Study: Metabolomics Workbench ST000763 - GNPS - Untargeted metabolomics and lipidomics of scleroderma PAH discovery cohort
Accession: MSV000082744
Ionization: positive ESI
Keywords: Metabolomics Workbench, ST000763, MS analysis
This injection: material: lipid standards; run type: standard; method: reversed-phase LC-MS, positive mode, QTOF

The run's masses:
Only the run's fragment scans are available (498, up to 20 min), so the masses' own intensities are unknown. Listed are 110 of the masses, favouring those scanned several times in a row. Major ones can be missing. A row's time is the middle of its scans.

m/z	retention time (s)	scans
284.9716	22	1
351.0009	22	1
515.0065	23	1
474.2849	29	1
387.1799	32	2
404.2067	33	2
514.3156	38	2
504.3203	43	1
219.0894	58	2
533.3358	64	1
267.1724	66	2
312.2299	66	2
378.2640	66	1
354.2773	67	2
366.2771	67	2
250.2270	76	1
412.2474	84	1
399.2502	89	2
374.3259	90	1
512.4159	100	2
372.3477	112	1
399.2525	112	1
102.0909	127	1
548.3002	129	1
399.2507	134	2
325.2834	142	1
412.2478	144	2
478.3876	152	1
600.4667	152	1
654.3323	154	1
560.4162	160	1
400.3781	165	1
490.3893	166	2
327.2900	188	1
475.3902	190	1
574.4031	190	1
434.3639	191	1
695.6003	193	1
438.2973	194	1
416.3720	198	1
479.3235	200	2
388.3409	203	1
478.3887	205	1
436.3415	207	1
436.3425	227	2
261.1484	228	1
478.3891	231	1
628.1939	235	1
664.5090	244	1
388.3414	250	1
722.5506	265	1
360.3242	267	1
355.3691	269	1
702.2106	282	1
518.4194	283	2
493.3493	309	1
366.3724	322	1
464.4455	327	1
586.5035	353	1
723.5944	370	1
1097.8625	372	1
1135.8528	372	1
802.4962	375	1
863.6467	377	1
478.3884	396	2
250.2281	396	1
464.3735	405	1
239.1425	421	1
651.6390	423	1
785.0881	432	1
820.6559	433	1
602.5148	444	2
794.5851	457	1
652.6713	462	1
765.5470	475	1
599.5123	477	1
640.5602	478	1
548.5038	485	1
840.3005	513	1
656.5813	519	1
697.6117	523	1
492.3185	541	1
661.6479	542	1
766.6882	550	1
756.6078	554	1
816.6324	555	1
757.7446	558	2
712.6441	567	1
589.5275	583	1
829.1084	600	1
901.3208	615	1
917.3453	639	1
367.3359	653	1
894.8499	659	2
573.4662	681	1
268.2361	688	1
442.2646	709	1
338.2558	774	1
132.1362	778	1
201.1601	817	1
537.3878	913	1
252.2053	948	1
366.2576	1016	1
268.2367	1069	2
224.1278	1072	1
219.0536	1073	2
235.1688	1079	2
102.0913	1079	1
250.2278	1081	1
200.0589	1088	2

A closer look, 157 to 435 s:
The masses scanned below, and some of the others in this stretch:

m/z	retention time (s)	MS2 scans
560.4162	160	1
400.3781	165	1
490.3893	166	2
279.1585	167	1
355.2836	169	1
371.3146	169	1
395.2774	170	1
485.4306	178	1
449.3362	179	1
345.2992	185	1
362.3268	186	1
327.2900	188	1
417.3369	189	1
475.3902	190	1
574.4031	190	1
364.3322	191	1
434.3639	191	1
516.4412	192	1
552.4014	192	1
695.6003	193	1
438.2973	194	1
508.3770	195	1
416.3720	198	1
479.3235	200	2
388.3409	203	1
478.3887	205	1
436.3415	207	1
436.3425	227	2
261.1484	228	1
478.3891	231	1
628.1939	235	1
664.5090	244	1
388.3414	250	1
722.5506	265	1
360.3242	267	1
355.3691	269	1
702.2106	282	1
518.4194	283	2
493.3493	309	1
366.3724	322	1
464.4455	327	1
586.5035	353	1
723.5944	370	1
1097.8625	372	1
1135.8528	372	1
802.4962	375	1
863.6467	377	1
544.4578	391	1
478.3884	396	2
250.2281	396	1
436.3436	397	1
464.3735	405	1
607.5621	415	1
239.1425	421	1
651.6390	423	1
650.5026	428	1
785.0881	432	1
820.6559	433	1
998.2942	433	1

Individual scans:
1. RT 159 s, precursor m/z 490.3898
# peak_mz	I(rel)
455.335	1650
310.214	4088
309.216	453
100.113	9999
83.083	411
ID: Low-mass fragments fit 100.113 C6H14N+. Ranked ion formulas (unconfirmed): C30H52NO4+ 0.25.

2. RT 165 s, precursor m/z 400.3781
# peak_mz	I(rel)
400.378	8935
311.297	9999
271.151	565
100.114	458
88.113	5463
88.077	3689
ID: Tentative composition C24H50NO3+. Estimated probability 0.72.
Peak assignments: 88.077 = C4H10NO+; 88.113 = C5H14N+; 311.297 = C20H39O2+ (loss of C4H11NO); 400.378 = C24H50NO3+ (precursor)
Ranked candidates for C24H50NO3 [M]+: 2-hydroxyethyl-dimethyl-(2-octadecanoyloxyethyl)azanium, CCCCCCCCCCCCCCCCCC(=O)OCC[N+](C)(C)CCO: 0.14; not listed: 0.86

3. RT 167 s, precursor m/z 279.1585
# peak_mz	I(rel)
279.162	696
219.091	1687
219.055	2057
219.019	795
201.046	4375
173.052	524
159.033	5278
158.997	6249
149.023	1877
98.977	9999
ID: Likely calcium adduct ion: CaC10H27N2O4+. Estimated probability 0.73.

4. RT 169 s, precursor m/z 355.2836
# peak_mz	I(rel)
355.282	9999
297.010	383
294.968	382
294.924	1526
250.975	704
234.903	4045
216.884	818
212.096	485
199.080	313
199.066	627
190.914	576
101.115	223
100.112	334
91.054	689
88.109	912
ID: Low-mass fragments fit 100.112 C6H14N+, 91.054 C7H7+. Commonly read as 91.054 (benzyl or tropylium), though other structures fit.

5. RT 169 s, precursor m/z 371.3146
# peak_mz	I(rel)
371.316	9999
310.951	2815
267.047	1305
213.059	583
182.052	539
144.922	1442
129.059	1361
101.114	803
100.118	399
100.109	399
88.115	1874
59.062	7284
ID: Ion formula C22H43O4+; adduct and structure open. A better scan would help confirm this.

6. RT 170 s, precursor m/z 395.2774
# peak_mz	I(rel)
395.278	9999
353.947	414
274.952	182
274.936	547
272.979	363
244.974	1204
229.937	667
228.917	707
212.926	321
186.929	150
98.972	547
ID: Ion formula C21H40NaO5+; adduct and structure open. Another ion of the same compound would help confirm this.

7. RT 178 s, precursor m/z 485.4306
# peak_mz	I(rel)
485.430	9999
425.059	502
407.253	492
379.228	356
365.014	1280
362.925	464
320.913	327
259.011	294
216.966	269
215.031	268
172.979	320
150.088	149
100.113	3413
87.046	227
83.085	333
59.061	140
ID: Tentative composition C28H57N2O4+. A better scan would help confirm this. Estimated probability 0.71.
Peak assignments: 59.061 = C2H7N2+; 83.085 = C6H11+; 100.113 = C6H14N+; 485.430 = C28H57N2O4+ (precursor)

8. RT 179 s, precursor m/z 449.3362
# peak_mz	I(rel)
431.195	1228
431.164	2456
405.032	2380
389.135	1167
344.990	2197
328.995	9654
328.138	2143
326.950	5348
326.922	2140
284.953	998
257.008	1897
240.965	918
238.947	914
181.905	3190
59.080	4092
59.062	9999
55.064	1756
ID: Tentative composition C26H45N2O4+. Another ion of the same compound would help confirm this.

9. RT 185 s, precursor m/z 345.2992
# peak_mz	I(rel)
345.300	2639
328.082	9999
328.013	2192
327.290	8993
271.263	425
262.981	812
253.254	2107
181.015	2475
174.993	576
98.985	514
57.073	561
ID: Ion formula C20H41O4+; adduct and structure open.

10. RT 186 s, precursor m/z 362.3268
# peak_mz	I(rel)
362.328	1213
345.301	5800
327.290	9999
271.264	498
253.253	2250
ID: Likely the lipid MG 17:0 (C20H40O4, [M+NH4]+). Estimated probability 0.83.
Peak assignments: 253.253 = C17H33O+; 271.264 = C17H35O2+ (loss of C3H9NO2); 327.290 = C20H39O3+ (loss of H2O + NH3); 345.301 = C20H41O4+ (loss of NH3); 362.328 = C20H44NO4+ (precursor)

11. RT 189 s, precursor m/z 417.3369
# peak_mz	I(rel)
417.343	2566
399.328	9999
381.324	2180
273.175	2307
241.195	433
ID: Tentative composition C27H45O3+. Estimated probability 0.89.
Peak assignments: 241.195 = C18H25+ (loss of C9H20O3); 399.328 = C27H43O2+ (loss of H2O)
Ranked candidates for C27H44O3 [M+H]+: 7-keto-25-hydroxycholesterol, CC(CCCC(C)(C)O)C1CCC2C3C(=O)C=C4CC(O)CCC4(C)C3CCC12C: 0.08; (5alpha)-3-oxocholestan-26-oic acid, CC(CCCC(C)C1CCC2C3CCC4CC(=O)CCC4(C)C3CCC12C)C(=O)O: 0.03; 2,22,25-trideoxyecdysone, CC(C)CCCC(C)C1CCC2(O)C3=CC(=O)C4CC(O)CCC4(C)C3CCC12C: 0.03; not listed: 0.86

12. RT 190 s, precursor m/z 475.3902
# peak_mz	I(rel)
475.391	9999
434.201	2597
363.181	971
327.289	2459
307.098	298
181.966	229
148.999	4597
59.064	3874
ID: Ion formula C29H51N2O3+; adduct and structure open. Another ion of the same compound would help confirm this.

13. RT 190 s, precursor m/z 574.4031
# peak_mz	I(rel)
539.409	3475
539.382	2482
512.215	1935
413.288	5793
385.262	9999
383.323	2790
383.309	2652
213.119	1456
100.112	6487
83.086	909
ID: Low-mass fragments fit 100.112 C6H14N+, 83.086 C6H11+.

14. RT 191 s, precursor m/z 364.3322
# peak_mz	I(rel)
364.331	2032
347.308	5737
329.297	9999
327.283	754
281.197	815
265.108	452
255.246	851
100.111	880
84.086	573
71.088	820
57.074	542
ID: Losses from the precursor: NH3 to 347.308, H2O + NH3 to 329.297. Ranked ion formulas (unconfirmed): C22H42N3O+ 0.95. Top candidate: [M+H]+ of C22H41N3O. If C22H42N3O+: fragment formulas: 347.308 C22H39N2O+, 329.297 C22H37N2+, 100.111 C6H14N+.

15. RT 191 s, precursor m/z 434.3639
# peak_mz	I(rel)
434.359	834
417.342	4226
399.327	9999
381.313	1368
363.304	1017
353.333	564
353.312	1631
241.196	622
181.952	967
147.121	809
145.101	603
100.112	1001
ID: C27H48NO3+; most likely C27H44O3 as [M+NH4]+. No structure assigned. Estimated probability 0.85. Class: Steroids and steroid derivatives.
Peak assignments: 145.101 = C11H13+; 363.304 = C27H39+; 381.313 = C27H41O+ (loss of 2 H2O + NH3); 399.327 = C27H43O2+ (loss of H2O + NH3); 434.359 = C27H48NO3+ (precursor)

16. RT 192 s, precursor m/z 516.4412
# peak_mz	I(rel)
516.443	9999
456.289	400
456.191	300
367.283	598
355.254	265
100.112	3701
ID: Low-mass fragments fit 100.112 C6H14N+. Ranked ion formulas (unconfirmed): C33H58NO3+ 0.13.

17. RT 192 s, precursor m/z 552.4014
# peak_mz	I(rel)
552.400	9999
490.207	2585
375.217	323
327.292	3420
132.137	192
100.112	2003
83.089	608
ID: Tentative composition C28H59NO7P+. Estimated probability 0.66.
Peak assignments: 100.112 = C6H14N+; 132.137 = C7H18NO+; 327.292 = C20H39O3+; 552.400 = C28H59NO7P+ (precursor)

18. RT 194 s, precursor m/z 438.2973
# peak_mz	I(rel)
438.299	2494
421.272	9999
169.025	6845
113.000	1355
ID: Losses from the precursor: NH3 to 421.272. Ranked ion formulas (unconfirmed): C21H45NO6P+ 0.72; C26H41NNaO3+ 0.10. If C21H45NO6P+: assigned product ions: 421.272 C21H42O6P+, 169.025 C4H10O5P+, 113.000 CH6O4P+.

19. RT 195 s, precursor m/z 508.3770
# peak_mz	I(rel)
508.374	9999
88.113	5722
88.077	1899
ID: Tentative composition C28H55KNO4+. Another ion of the same compound would help confirm this.

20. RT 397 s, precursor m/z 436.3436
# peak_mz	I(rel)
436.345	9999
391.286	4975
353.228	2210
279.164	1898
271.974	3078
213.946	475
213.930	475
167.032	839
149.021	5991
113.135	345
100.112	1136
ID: Losses from the precursor: C2H7N to 391.286. Low-mass fragments fit 100.112 C6H14N+.

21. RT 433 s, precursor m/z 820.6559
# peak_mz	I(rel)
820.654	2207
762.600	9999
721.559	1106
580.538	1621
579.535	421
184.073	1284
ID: Tentative composition C49H91NO6P+. Another ion of the same compound would help confirm this. Some main peaks are unassigned, so the spectrum may be mixed.

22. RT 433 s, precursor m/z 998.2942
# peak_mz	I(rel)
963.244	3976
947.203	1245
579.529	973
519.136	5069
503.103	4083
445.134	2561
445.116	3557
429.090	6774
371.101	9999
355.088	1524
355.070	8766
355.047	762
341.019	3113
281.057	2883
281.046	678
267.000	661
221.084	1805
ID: Reads as siloxane background ion. Estimated probability 0.95.

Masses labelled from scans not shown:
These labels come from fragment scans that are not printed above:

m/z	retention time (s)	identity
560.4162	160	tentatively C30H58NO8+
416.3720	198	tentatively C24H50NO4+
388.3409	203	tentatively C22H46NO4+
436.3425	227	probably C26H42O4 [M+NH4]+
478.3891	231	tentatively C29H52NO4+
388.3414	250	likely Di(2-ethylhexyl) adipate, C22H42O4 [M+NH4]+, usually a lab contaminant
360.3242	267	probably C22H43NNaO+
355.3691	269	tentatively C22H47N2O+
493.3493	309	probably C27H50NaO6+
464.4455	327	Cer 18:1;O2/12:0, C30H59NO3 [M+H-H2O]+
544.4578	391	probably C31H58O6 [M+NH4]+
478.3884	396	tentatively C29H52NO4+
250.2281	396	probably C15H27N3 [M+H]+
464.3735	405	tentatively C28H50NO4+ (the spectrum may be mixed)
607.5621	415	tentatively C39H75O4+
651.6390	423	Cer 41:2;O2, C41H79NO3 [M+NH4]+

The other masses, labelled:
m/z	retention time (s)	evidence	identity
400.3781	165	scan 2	tentatively C24H50NO3+
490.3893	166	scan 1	not assigned
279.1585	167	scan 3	probably a calcium adduct ion
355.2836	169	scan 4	not assigned
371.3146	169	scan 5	probably C22H43O4+
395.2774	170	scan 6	probably C21H40NaO5+
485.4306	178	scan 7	tentatively C28H57N2O4+
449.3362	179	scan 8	tentatively C26H45N2O4+
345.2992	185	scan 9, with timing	probably [M+H]+ of the molecule that gives 362.3268 (likely MG 17:0)
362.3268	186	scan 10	likely MG 17:0, C20H40O4 [M+NH4]+
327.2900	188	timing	probably [M+H-H2O]+ of the molecule that gives 362.3268 (likely MG 17:0)
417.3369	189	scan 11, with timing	probably [M+H]+ of the molecule that gives 434.3639 (C27H44O3)
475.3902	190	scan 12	probably C29H51N2O3+
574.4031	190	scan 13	not assigned
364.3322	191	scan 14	not assigned
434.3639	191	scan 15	probably C27H44O3 [M+NH4]+
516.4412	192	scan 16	not assigned
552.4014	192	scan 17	tentatively C28H59NO7P+
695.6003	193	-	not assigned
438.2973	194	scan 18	not assigned
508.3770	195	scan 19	tentatively C28H55KNO4+
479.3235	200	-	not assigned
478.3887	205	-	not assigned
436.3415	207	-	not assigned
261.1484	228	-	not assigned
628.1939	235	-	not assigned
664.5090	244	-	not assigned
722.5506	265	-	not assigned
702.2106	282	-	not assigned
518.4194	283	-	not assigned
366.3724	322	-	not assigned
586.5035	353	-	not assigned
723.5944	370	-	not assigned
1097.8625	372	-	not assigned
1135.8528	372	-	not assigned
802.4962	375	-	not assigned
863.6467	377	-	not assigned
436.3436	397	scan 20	not assigned
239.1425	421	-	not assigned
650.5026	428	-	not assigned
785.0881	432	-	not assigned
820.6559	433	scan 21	tentatively C49H91NO6P+ (the spectrum may be mixed)
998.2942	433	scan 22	probably a siloxane background ion

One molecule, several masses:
- At 186 s, 3 masses probably come from one molecule, likely MG 17:0 (C20H40O4): 362.3268 [M+NH4]+, 345.2992 [M+H]+ and 327.2900 [M+H-H2O]+.
- At 191 s, 2 masses probably come from one molecule, C27H44O3: 434.3639 [M+NH4]+ and 417.3369 [M+H]+.